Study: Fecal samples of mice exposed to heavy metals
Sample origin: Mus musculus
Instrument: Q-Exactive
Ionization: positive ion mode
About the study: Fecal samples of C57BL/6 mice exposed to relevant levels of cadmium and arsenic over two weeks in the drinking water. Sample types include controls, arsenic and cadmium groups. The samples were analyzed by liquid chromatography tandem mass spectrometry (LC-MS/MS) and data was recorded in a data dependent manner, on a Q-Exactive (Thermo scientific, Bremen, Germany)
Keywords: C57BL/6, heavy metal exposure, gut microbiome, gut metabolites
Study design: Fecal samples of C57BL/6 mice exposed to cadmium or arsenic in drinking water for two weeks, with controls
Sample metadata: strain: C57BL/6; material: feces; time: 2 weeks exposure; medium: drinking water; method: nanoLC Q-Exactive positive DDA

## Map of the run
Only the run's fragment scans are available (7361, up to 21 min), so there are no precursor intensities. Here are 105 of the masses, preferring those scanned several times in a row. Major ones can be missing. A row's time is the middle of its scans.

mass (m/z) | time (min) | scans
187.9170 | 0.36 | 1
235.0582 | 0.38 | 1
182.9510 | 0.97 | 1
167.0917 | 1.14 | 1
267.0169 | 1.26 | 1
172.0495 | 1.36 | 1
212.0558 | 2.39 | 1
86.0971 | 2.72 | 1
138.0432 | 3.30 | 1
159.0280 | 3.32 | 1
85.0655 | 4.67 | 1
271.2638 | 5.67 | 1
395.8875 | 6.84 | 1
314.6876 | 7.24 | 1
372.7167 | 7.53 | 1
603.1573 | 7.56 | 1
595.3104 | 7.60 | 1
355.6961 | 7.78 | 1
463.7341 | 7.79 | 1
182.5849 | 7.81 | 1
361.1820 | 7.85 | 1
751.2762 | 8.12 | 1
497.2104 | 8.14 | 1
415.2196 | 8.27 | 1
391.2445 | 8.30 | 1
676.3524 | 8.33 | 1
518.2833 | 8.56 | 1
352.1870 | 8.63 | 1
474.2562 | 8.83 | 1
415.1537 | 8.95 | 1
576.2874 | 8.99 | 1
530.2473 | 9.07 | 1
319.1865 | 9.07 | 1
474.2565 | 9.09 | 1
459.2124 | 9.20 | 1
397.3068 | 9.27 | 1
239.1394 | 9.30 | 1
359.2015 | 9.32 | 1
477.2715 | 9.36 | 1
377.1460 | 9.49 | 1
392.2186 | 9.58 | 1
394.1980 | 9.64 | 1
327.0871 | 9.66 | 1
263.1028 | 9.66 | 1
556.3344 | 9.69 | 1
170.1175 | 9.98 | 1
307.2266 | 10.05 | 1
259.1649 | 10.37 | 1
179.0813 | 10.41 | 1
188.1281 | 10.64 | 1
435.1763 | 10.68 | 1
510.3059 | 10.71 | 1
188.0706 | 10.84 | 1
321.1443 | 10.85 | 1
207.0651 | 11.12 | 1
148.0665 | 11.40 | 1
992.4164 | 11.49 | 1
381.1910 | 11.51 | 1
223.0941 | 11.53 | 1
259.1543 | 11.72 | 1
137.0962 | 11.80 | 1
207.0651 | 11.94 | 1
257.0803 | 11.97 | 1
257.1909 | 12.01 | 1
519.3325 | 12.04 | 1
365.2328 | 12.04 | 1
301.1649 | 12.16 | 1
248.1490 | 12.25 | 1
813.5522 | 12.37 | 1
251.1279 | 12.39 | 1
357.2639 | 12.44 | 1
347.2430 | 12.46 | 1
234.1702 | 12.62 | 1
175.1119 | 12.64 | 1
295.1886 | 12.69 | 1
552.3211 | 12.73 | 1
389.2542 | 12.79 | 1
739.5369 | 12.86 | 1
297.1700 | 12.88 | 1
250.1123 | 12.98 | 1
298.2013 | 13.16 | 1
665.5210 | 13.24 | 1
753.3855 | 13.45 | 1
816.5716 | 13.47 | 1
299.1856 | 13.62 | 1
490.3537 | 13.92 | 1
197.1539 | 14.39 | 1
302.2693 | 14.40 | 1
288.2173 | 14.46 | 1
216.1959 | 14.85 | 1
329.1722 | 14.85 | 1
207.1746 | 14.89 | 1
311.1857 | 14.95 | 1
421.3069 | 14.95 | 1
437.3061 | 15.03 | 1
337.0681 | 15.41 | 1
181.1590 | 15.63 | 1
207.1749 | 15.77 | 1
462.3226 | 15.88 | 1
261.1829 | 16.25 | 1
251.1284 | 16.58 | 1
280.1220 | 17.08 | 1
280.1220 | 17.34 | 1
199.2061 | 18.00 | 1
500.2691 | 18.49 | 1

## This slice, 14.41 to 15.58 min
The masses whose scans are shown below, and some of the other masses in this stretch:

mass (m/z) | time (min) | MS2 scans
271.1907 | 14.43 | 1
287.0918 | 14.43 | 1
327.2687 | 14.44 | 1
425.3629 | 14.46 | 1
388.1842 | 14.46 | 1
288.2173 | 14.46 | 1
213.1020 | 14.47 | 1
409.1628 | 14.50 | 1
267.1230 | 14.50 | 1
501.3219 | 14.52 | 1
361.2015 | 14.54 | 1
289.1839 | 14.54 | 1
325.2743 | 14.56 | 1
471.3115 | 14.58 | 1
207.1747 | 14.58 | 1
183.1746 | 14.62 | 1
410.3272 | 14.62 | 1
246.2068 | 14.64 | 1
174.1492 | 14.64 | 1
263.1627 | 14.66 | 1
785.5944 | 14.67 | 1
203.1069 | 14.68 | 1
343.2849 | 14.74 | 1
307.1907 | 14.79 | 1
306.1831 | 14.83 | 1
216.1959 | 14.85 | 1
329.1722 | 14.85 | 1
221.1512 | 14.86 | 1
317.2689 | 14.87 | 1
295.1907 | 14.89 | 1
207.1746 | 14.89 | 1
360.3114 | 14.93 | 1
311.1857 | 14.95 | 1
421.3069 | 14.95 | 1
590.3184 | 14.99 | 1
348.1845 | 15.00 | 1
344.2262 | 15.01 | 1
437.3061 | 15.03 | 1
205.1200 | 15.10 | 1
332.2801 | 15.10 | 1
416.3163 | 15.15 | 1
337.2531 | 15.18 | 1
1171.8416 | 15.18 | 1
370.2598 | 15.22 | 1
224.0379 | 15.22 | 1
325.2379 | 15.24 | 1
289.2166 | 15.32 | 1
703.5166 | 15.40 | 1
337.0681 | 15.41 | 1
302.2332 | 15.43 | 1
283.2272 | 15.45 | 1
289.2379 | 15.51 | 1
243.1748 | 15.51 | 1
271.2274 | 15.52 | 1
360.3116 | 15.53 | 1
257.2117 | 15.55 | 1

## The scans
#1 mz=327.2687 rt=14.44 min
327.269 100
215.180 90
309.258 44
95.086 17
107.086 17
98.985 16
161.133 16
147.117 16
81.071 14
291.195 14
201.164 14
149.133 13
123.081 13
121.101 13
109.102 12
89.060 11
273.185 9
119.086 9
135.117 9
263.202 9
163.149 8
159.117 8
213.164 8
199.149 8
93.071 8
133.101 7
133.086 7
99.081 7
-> Best ion formula, uncertain: C23H35O+.
Candidates, with the chance of each: 6% CC(CC=O)C1CCC2C3CCC4CC(O)CCC4(C)C3CC(O)C12C as [M+H-2H2O]+ (in silico); 4% C=C=CC(O)C1CCC2C3CCC4CC(O)CCC4(C)C3CCC12C as [M+H-H2O]+; 4% C=C1C=CCC23CCC4C(CCC5CC(O)CCC54C)C2CCC13 as [M+H]+; 86% other
Assigned peaks: 81.071 = C6H9+; 93.071 = C7H9+; 95.086 = C7H11+; 99.081 = C6H11O+; 107.086 = C8H11+; 109.102 = C8H13+; 119.086 = C9H11+; 121.101 = C9H13+; 123.081 = C8H11O+; 133.101 = C10H13+; 135.117 = C10H15+; 147.117 = C11H15+; 149.133 = C11H17+; 159.117 = C12H15+; 161.133 = C12H17+; 163.149 = C12H19+; 199.149 = C15H19+; 201.164 = C15H21+; 213.164 = C16H21+; 215.180 = C16H23+; 309.258 = C23H33+ (loss of H2O); 327.269 = C23H35O+ precursor

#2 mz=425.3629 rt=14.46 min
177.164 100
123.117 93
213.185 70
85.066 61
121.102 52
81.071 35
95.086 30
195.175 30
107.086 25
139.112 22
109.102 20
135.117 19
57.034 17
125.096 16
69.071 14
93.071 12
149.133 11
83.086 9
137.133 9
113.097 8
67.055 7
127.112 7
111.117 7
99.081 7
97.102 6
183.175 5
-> Composition C26H49O4+; not identified further.
Assigned peaks: 57.034 = C3H5O+; 67.055 = C5H7+; 69.071 = C5H9+; 81.071 = C6H9+; 83.086 = C6H11+; 85.066 = C5H9O+; 93.071 = C7H9+; 95.086 = C7H11+; 97.102 = C7H13+; 99.081 = C6H11O+; 107.086 = C8H11+; 109.102 = C8H13+; 111.117 = C8H15+; 113.097 = C7H13O+; 121.102 = C9H13+; 123.117 = C9H15+; 125.096 = C8H13O+; 127.112 = C8H15O+; 135.117 = C10H15+; 137.133 = C10H17+; 139.112 = C9H15O+; 149.133 = C11H17+; 177.164 = C13H21+; 183.175 = C12H23O+; 195.175 = C13H23O+; 213.185 = C13H25O2+

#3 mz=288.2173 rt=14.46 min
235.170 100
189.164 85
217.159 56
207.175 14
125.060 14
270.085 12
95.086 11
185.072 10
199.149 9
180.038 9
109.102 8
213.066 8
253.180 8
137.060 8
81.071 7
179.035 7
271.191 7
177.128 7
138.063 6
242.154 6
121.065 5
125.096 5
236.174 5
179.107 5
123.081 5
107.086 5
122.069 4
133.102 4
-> Composition C15H30NO4+; not identified further.
Assigned peaks: 81.071 = C6H9+; 95.086 = C7H11+; 107.086 = C8H11+; 109.102 = C8H13+; 121.065 = C8H9O+; 123.081 = C8H11O+; 125.060 = C7H9O2+; 125.096 = C8H13O+; 133.102 = C10H13+; 137.060 = C8H9O2+; 177.128 = C12H17O+; 189.164 = C14H21+; 199.149 = C15H19+; 207.175 = C14H23O+; 217.159 = C15H21O+; 235.170 = C15H23O2+ (loss of 2 H2O + NH3); 253.180 = C15H25O3+ (loss of H2O + NH3); 271.191 = C15H27O4+ (loss of NH3)

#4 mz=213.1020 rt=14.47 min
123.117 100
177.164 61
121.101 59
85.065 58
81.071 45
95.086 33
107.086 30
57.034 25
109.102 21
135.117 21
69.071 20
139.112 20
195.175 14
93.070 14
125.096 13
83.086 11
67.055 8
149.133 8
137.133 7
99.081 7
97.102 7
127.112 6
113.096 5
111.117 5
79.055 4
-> Best ion formula, uncertain: C13H13N2O+. Another ion of the same compound would help confirm this.

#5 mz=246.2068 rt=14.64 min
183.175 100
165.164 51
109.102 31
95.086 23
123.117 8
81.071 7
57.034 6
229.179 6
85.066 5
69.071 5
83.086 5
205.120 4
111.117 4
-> Composition C13H28NO3+; not identified further.
Assigned peaks: 57.034 = C3H5O+; 69.071 = C5H9+; 81.071 = C6H9+; 83.086 = C6H11+; 85.066 = C5H9O+; 95.086 = C7H11+; 109.102 = C8H13+; 111.117 = C8H15+; 123.117 = C9H15+; 165.164 = C12H21+; 183.175 = C12H23O+ (loss of CH5NO2)

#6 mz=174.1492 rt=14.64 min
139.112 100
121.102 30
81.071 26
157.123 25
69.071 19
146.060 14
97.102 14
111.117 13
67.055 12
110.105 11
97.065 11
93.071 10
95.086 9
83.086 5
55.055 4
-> Ion C9H20NO2+, likely [M+NH4]+ of C9H16O2; structure open.
Candidates for C9H16O2 [M+NH4]+, with the chance of each: 20% -Nonanolactone, CCCCCC1CCC(=O)O1; 11% 3-Methyl-4-octanolide, CCCCC1OC(=O)CC1C; 7% 6-methyl-6-propyloxan-2-one, CCCC1(C)CCCC(=O)O1; 6% 6,6-diethyloxan-2-one, CCC1(CC)CCCC(=O)O1; 4% 4-methyl-4-pentyloxetan-2-one, CCCCCC1(C)CC(=O)O1; 52% other
Assigned peaks: 55.055 = C4H7+; 67.055 = C5H7+; 69.071 = C5H9+; 81.071 = C6H9+; 83.086 = C6H11+ (loss of C3H9NO2); 93.071 = C7H9+; 95.086 = C7H11+; 97.065 = C6H9O+; 97.102 = C7H13+ (loss of C2H7NO2); 111.117 = C8H15+ (loss of CH5NO2); 121.102 = C9H13+ (loss of 2 H2O + NH3); 139.112 = C9H15O+ (loss of H2O + NH3); 157.123 = C9H17O2+ (loss of NH3)

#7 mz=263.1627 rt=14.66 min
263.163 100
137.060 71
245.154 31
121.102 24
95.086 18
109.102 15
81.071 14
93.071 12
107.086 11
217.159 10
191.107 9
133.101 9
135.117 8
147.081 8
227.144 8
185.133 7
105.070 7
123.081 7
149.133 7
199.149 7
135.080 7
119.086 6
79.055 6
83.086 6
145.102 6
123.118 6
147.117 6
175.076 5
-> Ion C14H24NaO3+, likely [M+Na]+ of C14H24O3; structure open. Another ion of the same compound would help confirm this.
Assigned peaks: 79.055 = C6H7+; 81.071 = C6H9+; 83.086 = C6H11+; 93.071 = C7H9+; 95.086 = C7H11+; 105.070 = C8H9+; 107.086 = C8H11+; 109.102 = C8H13+; 119.086 = C9H11+; 121.102 = C9H13+; 123.081 = C8H11O+; 123.118 = C9H15+; 133.101 = C10H13+; 135.080 = C9H11O+; 135.117 = C10H15+; 137.060 = C8H9O2+; 145.102 = C11H13+; 147.117 = C11H15+; 149.133 = C11H17+; 185.133 = C14H17+; 263.163 = C14H24NaO3+ precursor

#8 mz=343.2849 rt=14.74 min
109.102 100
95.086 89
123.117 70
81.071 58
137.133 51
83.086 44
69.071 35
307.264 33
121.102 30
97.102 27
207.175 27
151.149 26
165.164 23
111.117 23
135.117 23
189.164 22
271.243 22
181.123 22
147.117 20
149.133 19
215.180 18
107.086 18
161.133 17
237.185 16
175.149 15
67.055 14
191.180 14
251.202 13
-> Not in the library, but it fragments like 11-deoxy Prostaglandin F1-beta (CCCCCC(O)C=CC1CCC(O)C1CCCCCCC(=O)O) offset by +2.0157 = +H2. (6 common, 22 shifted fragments) Formula C20H38O4, [M+H]+. Treat the relationship as a lead only.
Assigned peaks: 67.055 = C5H7+; 69.071 = C5H9+; 81.071 = C6H9+; 83.086 = C6H11+; 95.086 = C7H11+; 97.102 = C7H13+; 107.086 = C8H11+; 109.102 = C8H13+; 111.117 = C8H15+; 121.102 = C9H13+; 123.117 = C9H15+; 135.117 = C10H15+; 137.133 = C10H17+; 147.117 = C11H15+; 149.133 = C11H17+; 151.149 = C11H19+; 161.133 = C12H17+; 165.164 = C12H21+; 175.149 = C13H19+; 271.243 = C20H31+; 307.264 = C20H35O2+ (loss of 2 H2O)

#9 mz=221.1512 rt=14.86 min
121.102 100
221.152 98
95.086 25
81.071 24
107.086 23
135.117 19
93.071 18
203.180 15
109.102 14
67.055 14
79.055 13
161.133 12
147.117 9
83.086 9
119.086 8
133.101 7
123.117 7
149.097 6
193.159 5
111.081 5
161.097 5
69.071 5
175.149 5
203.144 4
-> Composition C12H22NaO2+; not identified further.
Assigned peaks: 67.055 = C5H7+; 69.071 = C5H9+; 79.055 = C6H7+; 81.071 = C6H9+; 83.086 = C6H11+; 93.071 = C7H9+; 95.086 = C7H11+; 107.086 = C8H11+; 109.102 = C8H13+; 111.081 = C7H11O+; 119.086 = C9H11+; 121.102 = C9H13+; 123.117 = C9H15+ (loss of C3H7NaO2); 133.101 = C10H13+; 135.117 = C10H15+; 147.117 = C11H15+; 161.133 = C12H17+; 221.152 = C12H22NaO2+ precursor

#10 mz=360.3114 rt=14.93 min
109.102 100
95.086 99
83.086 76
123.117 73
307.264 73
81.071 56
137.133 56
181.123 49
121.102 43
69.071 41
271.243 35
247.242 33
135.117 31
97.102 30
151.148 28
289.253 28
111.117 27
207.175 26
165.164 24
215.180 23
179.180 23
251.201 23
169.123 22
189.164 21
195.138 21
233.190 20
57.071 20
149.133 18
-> Ion C20H42NO4+, likely [M+NH4]+ of C20H38O4; structure open.
Assigned peaks: 57.071 = C4H9+; 69.071 = C5H9+; 81.071 = C6H9+; 83.086 = C6H11+; 95.086 = C7H11+; 97.102 = C7H13+; 109.102 = C8H13+; 111.117 = C8H15+; 121.102 = C9H13+; 123.117 = C9H15+; 135.117 = C10H15+; 137.133 = C10H17+; 149.133 = C11H17+; 151.148 = C11H19+; 165.164 = C12H21+; 169.123 = C10H17O2+; 179.180 = C13H23+; 181.123 = C11H17O2+; 189.164 = C14H21+; 195.138 = C12H19O2+; 247.242 = C18H31+; 271.243 = C20H31+; 289.253 = C20H33O+; 307.264 = C20H35O2+ (loss of 2 H2O + NH3)

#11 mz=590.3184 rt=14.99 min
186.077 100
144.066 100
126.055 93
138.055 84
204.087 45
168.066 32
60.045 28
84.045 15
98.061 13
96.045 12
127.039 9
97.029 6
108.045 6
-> Best ion formula, uncertain: C28H48NO12+.
Assigned peaks: 60.045 = C2H6NO+; 84.045 = C4H6NO+; 96.045 = C5H6NO+; 97.029 = C5H5O2+; 98.061 = C5H8NO+; 108.045 = C6H6NO+; 126.055 = C6H8NO2+; 127.039 = C6H7O3+; 138.055 = C7H8NO2+; 144.066 = C6H10NO3+; 168.066 = C8H10NO3+; 186.077 = C8H12NO4+; 204.087 = C8H14NO5+

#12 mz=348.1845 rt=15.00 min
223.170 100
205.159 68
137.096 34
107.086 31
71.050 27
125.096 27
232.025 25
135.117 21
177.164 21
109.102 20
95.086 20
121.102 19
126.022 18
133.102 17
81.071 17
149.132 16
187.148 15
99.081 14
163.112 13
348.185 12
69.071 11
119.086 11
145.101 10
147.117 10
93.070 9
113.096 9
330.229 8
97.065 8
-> Ion C16H30NO5S+, likely [M+H]+ of C16H29NO5S; structure open.
Assigned peaks: 69.071 = C5H9+; 71.050 = C4H7O+; 81.071 = C6H9+; 93.070 = C7H9+; 95.086 = C7H11+; 97.065 = C6H9O+; 99.081 = C6H11O+; 107.086 = C8H11+; 109.102 = C8H13+; 113.096 = C7H13O+; 119.086 = C9H11+; 121.102 = C9H13+; 125.096 = C8H13O+; 126.022 = C2H8NO3S+; 133.102 = C10H13+; 135.117 = C10H15+; 137.096 = C9H13O+; 145.101 = C11H13+; 147.117 = C11H15+; 149.132 = C11H17+; 163.112 = C11H15O+; 177.164 = C13H21+; 187.148 = C14H19+; 205.159 = C14H21O+; 223.170 = C14H23O2+; 348.185 = C16H30NO5S+ precursor

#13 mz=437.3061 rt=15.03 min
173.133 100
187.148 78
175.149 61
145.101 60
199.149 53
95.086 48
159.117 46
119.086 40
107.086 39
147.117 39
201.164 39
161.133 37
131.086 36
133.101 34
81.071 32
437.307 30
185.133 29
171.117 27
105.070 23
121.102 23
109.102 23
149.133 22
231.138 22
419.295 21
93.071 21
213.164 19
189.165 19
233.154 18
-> Composition C29H41O3+; not identified further.
Assigned peaks: 81.071 = C6H9+; 93.071 = C7H9+; 95.086 = C7H11+; 105.070 = C8H9+; 107.086 = C8H11+; 109.102 = C8H13+; 119.086 = C9H11+; 121.102 = C9H13+; 131.086 = C10H11+; 133.101 = C10H13+; 145.101 = C11H13+; 147.117 = C11H15+; 149.133 = C11H17+; 159.117 = C12H15+; 161.133 = C12H17+; 171.117 = C13H15+; 173.133 = C13H17+; 175.149 = C13H19+; 185.133 = C14H17+; 187.148 = C14H19+; 189.165 = C14H21+; 199.149 = C15H19+; 201.164 = C15H21+; 213.164 = C16H21+; 231.138 = C15H19O2+; 233.154 = C15H21O2+; 419.295 = C29H39O2+ (loss of H2O); 437.307 = C29H41O3+ precursor

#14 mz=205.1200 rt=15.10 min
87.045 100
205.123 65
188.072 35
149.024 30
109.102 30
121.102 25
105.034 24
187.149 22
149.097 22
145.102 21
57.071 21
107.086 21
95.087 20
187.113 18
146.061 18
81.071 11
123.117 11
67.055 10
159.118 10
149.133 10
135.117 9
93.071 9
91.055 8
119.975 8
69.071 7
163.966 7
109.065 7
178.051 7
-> Low-mass fragments fit 149.133 C11H17+, 135.117 C10H15+, 123.117 C9H15+, 121.102 C9H13+, 109.102 C8H13+, 109.065 C7H9O+, 107.086 C8H11+, 95.087 C7H11+, 93.071 C7H9+, 87.045 C4H7O2+, 81.071 C6H9+, 69.071 C5H9+, 67.055 C5H7+, 57.071 C4H9+.

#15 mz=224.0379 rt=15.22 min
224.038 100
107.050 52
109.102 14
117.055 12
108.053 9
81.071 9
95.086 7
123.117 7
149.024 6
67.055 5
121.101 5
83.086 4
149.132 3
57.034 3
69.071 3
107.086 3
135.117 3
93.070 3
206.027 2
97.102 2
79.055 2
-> Best ion formula, uncertain: C10H10NO3S+.
Assigned peaks: 57.034 = C3H5O+; 67.055 = C5H7+; 79.055 = C6H7+; 93.070 = C7H9+; 107.050 = C7H7O+; 149.024 = C8H5O3+ (loss of C2H5NS); 224.038 = C10H10NO3S+ precursor

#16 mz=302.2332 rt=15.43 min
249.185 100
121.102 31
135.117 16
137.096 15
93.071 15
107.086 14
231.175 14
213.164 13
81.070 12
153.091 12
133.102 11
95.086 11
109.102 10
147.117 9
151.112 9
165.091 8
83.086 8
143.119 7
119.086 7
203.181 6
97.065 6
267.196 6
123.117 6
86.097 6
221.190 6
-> Composition C16H32NO4+; not identified further.
Assigned peaks: 81.070 = C6H9+; 83.086 = C6H11+; 93.071 = C7H9+; 95.086 = C7H11+; 97.065 = C6H9O+; 107.086 = C8H11+; 109.102 = C8H13+; 119.086 = C9H11+; 121.102 = C9H13+; 123.117 = C9H15+; 133.102 = C10H13+; 135.117 = C10H15+; 137.096 = C9H13O+; 147.117 = C11H15+; 151.112 = C10H15O+; 153.091 = C9H13O2+; 165.091 = C10H13O2+; 203.181 = C15H23+; 231.175 = C16H23O+; 249.185 = C16H25O2+ (loss of 2 H2O + NH3); 267.196 = C16H27O3+ (loss of H2O + NH3)

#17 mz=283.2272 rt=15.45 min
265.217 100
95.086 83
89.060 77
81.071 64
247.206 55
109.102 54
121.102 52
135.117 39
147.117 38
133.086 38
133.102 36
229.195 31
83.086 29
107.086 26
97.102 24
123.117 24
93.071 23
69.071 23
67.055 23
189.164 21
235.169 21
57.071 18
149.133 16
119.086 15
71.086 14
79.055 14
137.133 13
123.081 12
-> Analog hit: FA 18:1;O2 | [M+H-H2O]+ | delta -14.0157 | -CH2. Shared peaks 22, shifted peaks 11. Ion formula C17H31O3+. The formula is firmer than the structure.
Assigned peaks: 57.071 = C4H9+; 67.055 = C5H7+; 69.071 = C5H9+; 71.086 = C5H11+; 79.055 = C6H7+; 81.071 = C6H9+; 83.086 = C6H11+; 93.071 = C7H9+; 95.086 = C7H11+; 97.102 = C7H13+; 107.086 = C8H11+; 109.102 = C8H13+; 119.086 = C9H11+; 121.102 = C9H13+; 123.117 = C9H15+; 133.102 = C10H13+; 135.117 = C10H15+; 137.133 = C10H17+; 147.117 = C11H15+; 149.133 = C11H17+; 229.195 = C17H25+ (loss of 3 H2O); 247.206 = C17H27O+ (loss of 2 H2O); 265.217 = C17H29O2+ (loss of H2O)

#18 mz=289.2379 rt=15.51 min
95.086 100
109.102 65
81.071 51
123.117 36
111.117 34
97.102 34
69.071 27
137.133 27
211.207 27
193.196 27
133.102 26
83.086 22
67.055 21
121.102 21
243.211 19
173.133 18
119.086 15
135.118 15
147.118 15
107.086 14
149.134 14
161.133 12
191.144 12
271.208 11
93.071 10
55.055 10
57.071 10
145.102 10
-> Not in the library, but it fragments like FA 18:1;O2 offset by -26.0157 = -C2H2. (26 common, 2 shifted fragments) That gives C16H32O4 ([M+H]+). The scaffold is a hypothesis.
Assigned peaks: 55.055 = C4H7+; 57.071 = C4H9+; 67.055 = C5H7+; 69.071 = C5H9+; 81.071 = C6H9+; 83.086 = C6H11+; 93.071 = C7H9+; 95.086 = C7H11+; 97.102 = C7H13+; 107.086 = C8H11+; 109.102 = C8H13+; 111.117 = C8H15+; 119.086 = C9H11+; 121.102 = C9H13+; 123.117 = C9H15+; 133.102 = C10H13+; 135.118 = C10H15+; 137.133 = C10H17+; 145.102 = C11H13+; 147.118 = C11H15+; 149.134 = C11H17+; 173.133 = C13H17+

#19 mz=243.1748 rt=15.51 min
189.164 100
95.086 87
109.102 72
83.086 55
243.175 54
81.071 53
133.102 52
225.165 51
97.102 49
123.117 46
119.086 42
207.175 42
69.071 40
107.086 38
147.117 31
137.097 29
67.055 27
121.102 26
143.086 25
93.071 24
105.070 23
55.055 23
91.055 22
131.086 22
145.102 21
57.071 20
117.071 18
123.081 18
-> Composition C17H23O+; not identified further.
Assigned peaks: 55.055 = C4H7+; 57.071 = C4H9+; 67.055 = C5H7+; 69.071 = C5H9+; 81.071 = C6H9+; 83.086 = C6H11+; 91.055 = C7H7+; 93.071 = C7H9+; 95.086 = C7H11+; 97.102 = C7H13+; 105.070 = C8H9+; 107.086 = C8H11+; 109.102 = C8H13+; 117.071 = C9H9+; 119.086 = C9H11+; 121.102 = C9H13+; 123.081 = C8H11O+; 123.117 = C9H15+; 131.086 = C10H11+; 133.102 = C10H13+; 137.097 = C9H13O+; 143.086 = C11H11+; 145.102 = C11H13+ (loss of C6H10O); 147.117 = C11H15+ (loss of C6H8O); 189.164 = C14H21+ (loss of C3H2O); 225.165 = C17H21+ (loss of H2O); 243.175 = C17H23O+ precursor

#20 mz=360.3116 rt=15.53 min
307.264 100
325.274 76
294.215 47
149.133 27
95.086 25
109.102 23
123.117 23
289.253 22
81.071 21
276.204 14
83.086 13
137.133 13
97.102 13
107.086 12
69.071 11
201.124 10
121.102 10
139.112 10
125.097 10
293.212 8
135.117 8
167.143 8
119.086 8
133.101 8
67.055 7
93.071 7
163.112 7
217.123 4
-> Ion C20H42NO4+, likely [M+NH4]+ of C20H38O4; structure open.
Candidates for C20H38O4 [M+NH4]+, with the chance of each: 7% Eicosanedioic acid, O=C(O)CCCCCCCCCCCCCCCCCCC(=O)O; 93% other
Assigned peaks: 67.055 = C5H7+; 69.071 = C5H9+; 81.071 = C6H9+; 83.086 = C6H11+; 93.071 = C7H9+; 95.086 = C7H11+; 97.102 = C7H13+; 107.086 = C8H11+; 109.102 = C8H13+; 119.086 = C9H11+; 121.102 = C9H13+; 123.117 = C9H15+; 125.097 = C8H13O+; 133.101 = C10H13+; 135.117 = C10H15+; 137.133 = C10H17+; 139.112 = C9H15O+; 149.133 = C11H17+; 163.112 = C11H15O+; 167.143 = C11H19O+; 289.253 = C20H33O+; 307.264 = C20H35O2+ (loss of 2 H2O + NH3); 325.274 = C20H37O3+ (loss of H2O + NH3)

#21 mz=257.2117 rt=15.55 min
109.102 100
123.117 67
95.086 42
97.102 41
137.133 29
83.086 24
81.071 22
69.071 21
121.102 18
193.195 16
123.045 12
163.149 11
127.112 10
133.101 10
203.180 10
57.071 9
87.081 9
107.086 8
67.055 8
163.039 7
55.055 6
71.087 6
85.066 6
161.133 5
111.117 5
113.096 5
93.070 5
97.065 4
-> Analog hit: FA 16:1 | [M+H]+ | delta +1.9793 | +O -CH2. 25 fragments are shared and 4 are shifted. Likely C15H28O3, observed as [M+H]+. The formula is firmer than the structure.
Assigned peaks: 55.055 = C4H7+; 57.071 = C4H9+; 67.055 = C5H7+; 69.071 = C5H9+; 71.087 = C5H11+; 81.071 = C6H9+; 83.086 = C6H11+; 85.066 = C5H9O+; 87.081 = C5H11O+; 93.070 = C7H9+; 95.086 = C7H11+; 97.065 = C6H9O+; 97.102 = C7H13+; 107.086 = C8H11+; 109.102 = C8H13+; 111.117 = C8H15+; 113.096 = C7H13O+; 121.102 = C9H13+; 123.117 = C9H15+; 127.112 = C8H15O+; 137.133 = C10H17+; 163.149 = C12H19+

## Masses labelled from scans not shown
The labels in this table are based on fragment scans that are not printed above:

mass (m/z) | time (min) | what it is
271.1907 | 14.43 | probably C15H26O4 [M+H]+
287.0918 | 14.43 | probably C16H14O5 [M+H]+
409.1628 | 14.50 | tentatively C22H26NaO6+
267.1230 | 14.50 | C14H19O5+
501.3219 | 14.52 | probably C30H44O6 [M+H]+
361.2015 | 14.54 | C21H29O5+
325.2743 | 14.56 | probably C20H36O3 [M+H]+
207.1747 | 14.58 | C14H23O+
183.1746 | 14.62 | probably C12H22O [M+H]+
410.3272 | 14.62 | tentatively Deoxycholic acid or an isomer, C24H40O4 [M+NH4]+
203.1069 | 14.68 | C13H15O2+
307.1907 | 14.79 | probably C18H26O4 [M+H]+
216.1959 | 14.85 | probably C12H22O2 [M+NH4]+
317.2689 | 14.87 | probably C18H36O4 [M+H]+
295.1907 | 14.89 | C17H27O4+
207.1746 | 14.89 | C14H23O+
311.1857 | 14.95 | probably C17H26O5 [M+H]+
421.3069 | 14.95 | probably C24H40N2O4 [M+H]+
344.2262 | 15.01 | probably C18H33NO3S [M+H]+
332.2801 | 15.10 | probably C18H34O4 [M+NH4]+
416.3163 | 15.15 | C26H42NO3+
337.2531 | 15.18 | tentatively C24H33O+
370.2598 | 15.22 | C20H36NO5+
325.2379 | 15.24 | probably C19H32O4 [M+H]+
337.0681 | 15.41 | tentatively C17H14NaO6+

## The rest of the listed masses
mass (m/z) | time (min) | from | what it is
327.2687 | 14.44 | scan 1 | tentatively C23H35O+
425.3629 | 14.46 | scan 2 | C26H49O4+
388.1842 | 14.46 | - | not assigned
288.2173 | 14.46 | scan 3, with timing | probably [M+NH4]+ of the molecule that gives 271.1907 (C15H26O4)
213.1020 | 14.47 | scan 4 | tentatively C13H13N2O+
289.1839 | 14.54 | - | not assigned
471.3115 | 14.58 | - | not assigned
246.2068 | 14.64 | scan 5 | C13H28NO3+
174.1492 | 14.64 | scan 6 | probably C9H16O2 [M+NH4]+
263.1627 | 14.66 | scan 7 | probably C14H24O3 [M+Na]+
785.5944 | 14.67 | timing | probably [2M+H]+ of the molecule that gives 410.3272 (tentatively Deoxycholic acid or an isomer)
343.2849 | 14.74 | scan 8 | probably C20H38O4 [M+H]+
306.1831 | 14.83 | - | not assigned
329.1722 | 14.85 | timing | probably [M+Na]+ of the molecule that gives 307.1907 (C18H26O4)
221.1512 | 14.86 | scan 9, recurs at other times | C12H22NaO2+ (perhaps background, or a peak's tail)
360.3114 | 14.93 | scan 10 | probably C20H38O4 [M+NH4]+
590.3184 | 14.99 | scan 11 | tentatively C28H48NO12+
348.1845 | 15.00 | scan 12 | probably C16H29NO5S [M+H]+
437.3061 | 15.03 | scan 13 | C29H41O3+
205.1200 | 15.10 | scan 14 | not assigned
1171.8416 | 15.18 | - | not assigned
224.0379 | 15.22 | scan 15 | tentatively C10H10NO3S+
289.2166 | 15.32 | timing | probably [M+H-2H2O]+ of the molecule that gives 325.2379 (C19H32O4)
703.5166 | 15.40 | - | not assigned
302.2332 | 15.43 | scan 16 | C16H32NO4+
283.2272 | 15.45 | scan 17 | C17H31O3+
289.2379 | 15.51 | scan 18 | probably C16H32O4 [M+H]+
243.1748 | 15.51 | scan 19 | C17H23O+
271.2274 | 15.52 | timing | probably [M+H-H2O]+ of the molecule that gives 289.2379 (C16H32O4)
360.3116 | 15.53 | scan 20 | probably C20H38O4 [M+NH4]+
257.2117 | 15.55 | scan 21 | probably C15H28O3 [M+H]+

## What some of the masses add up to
- At 14.43 min, 2 masses probably come from one molecule, C15H26O4: 271.1907 [M+H]+ and 288.2173 [M+NH4]+.
- At 14.62 min, 2 masses probably come from one molecule, tentatively Deoxycholic acid or an isomer (C24H40O4): 410.3272 [M+NH4]+ and 785.5944 [2M+H]+.
- At 14.79 min, 2 masses probably come from one molecule, C18H26O4: 307.1907 [M+H]+ and 329.1722 [M+Na]+.
- At 15.24 min, 2 masses probably come from one molecule, C19H32O4: 325.2379 [M+H]+ and 289.2166 [M+H-2H2O]+.
- At 15.51 min, 2 masses probably come from one molecule, C16H32O4: 289.2379 [M+H]+ and 271.2274 [M+H-H2O]+.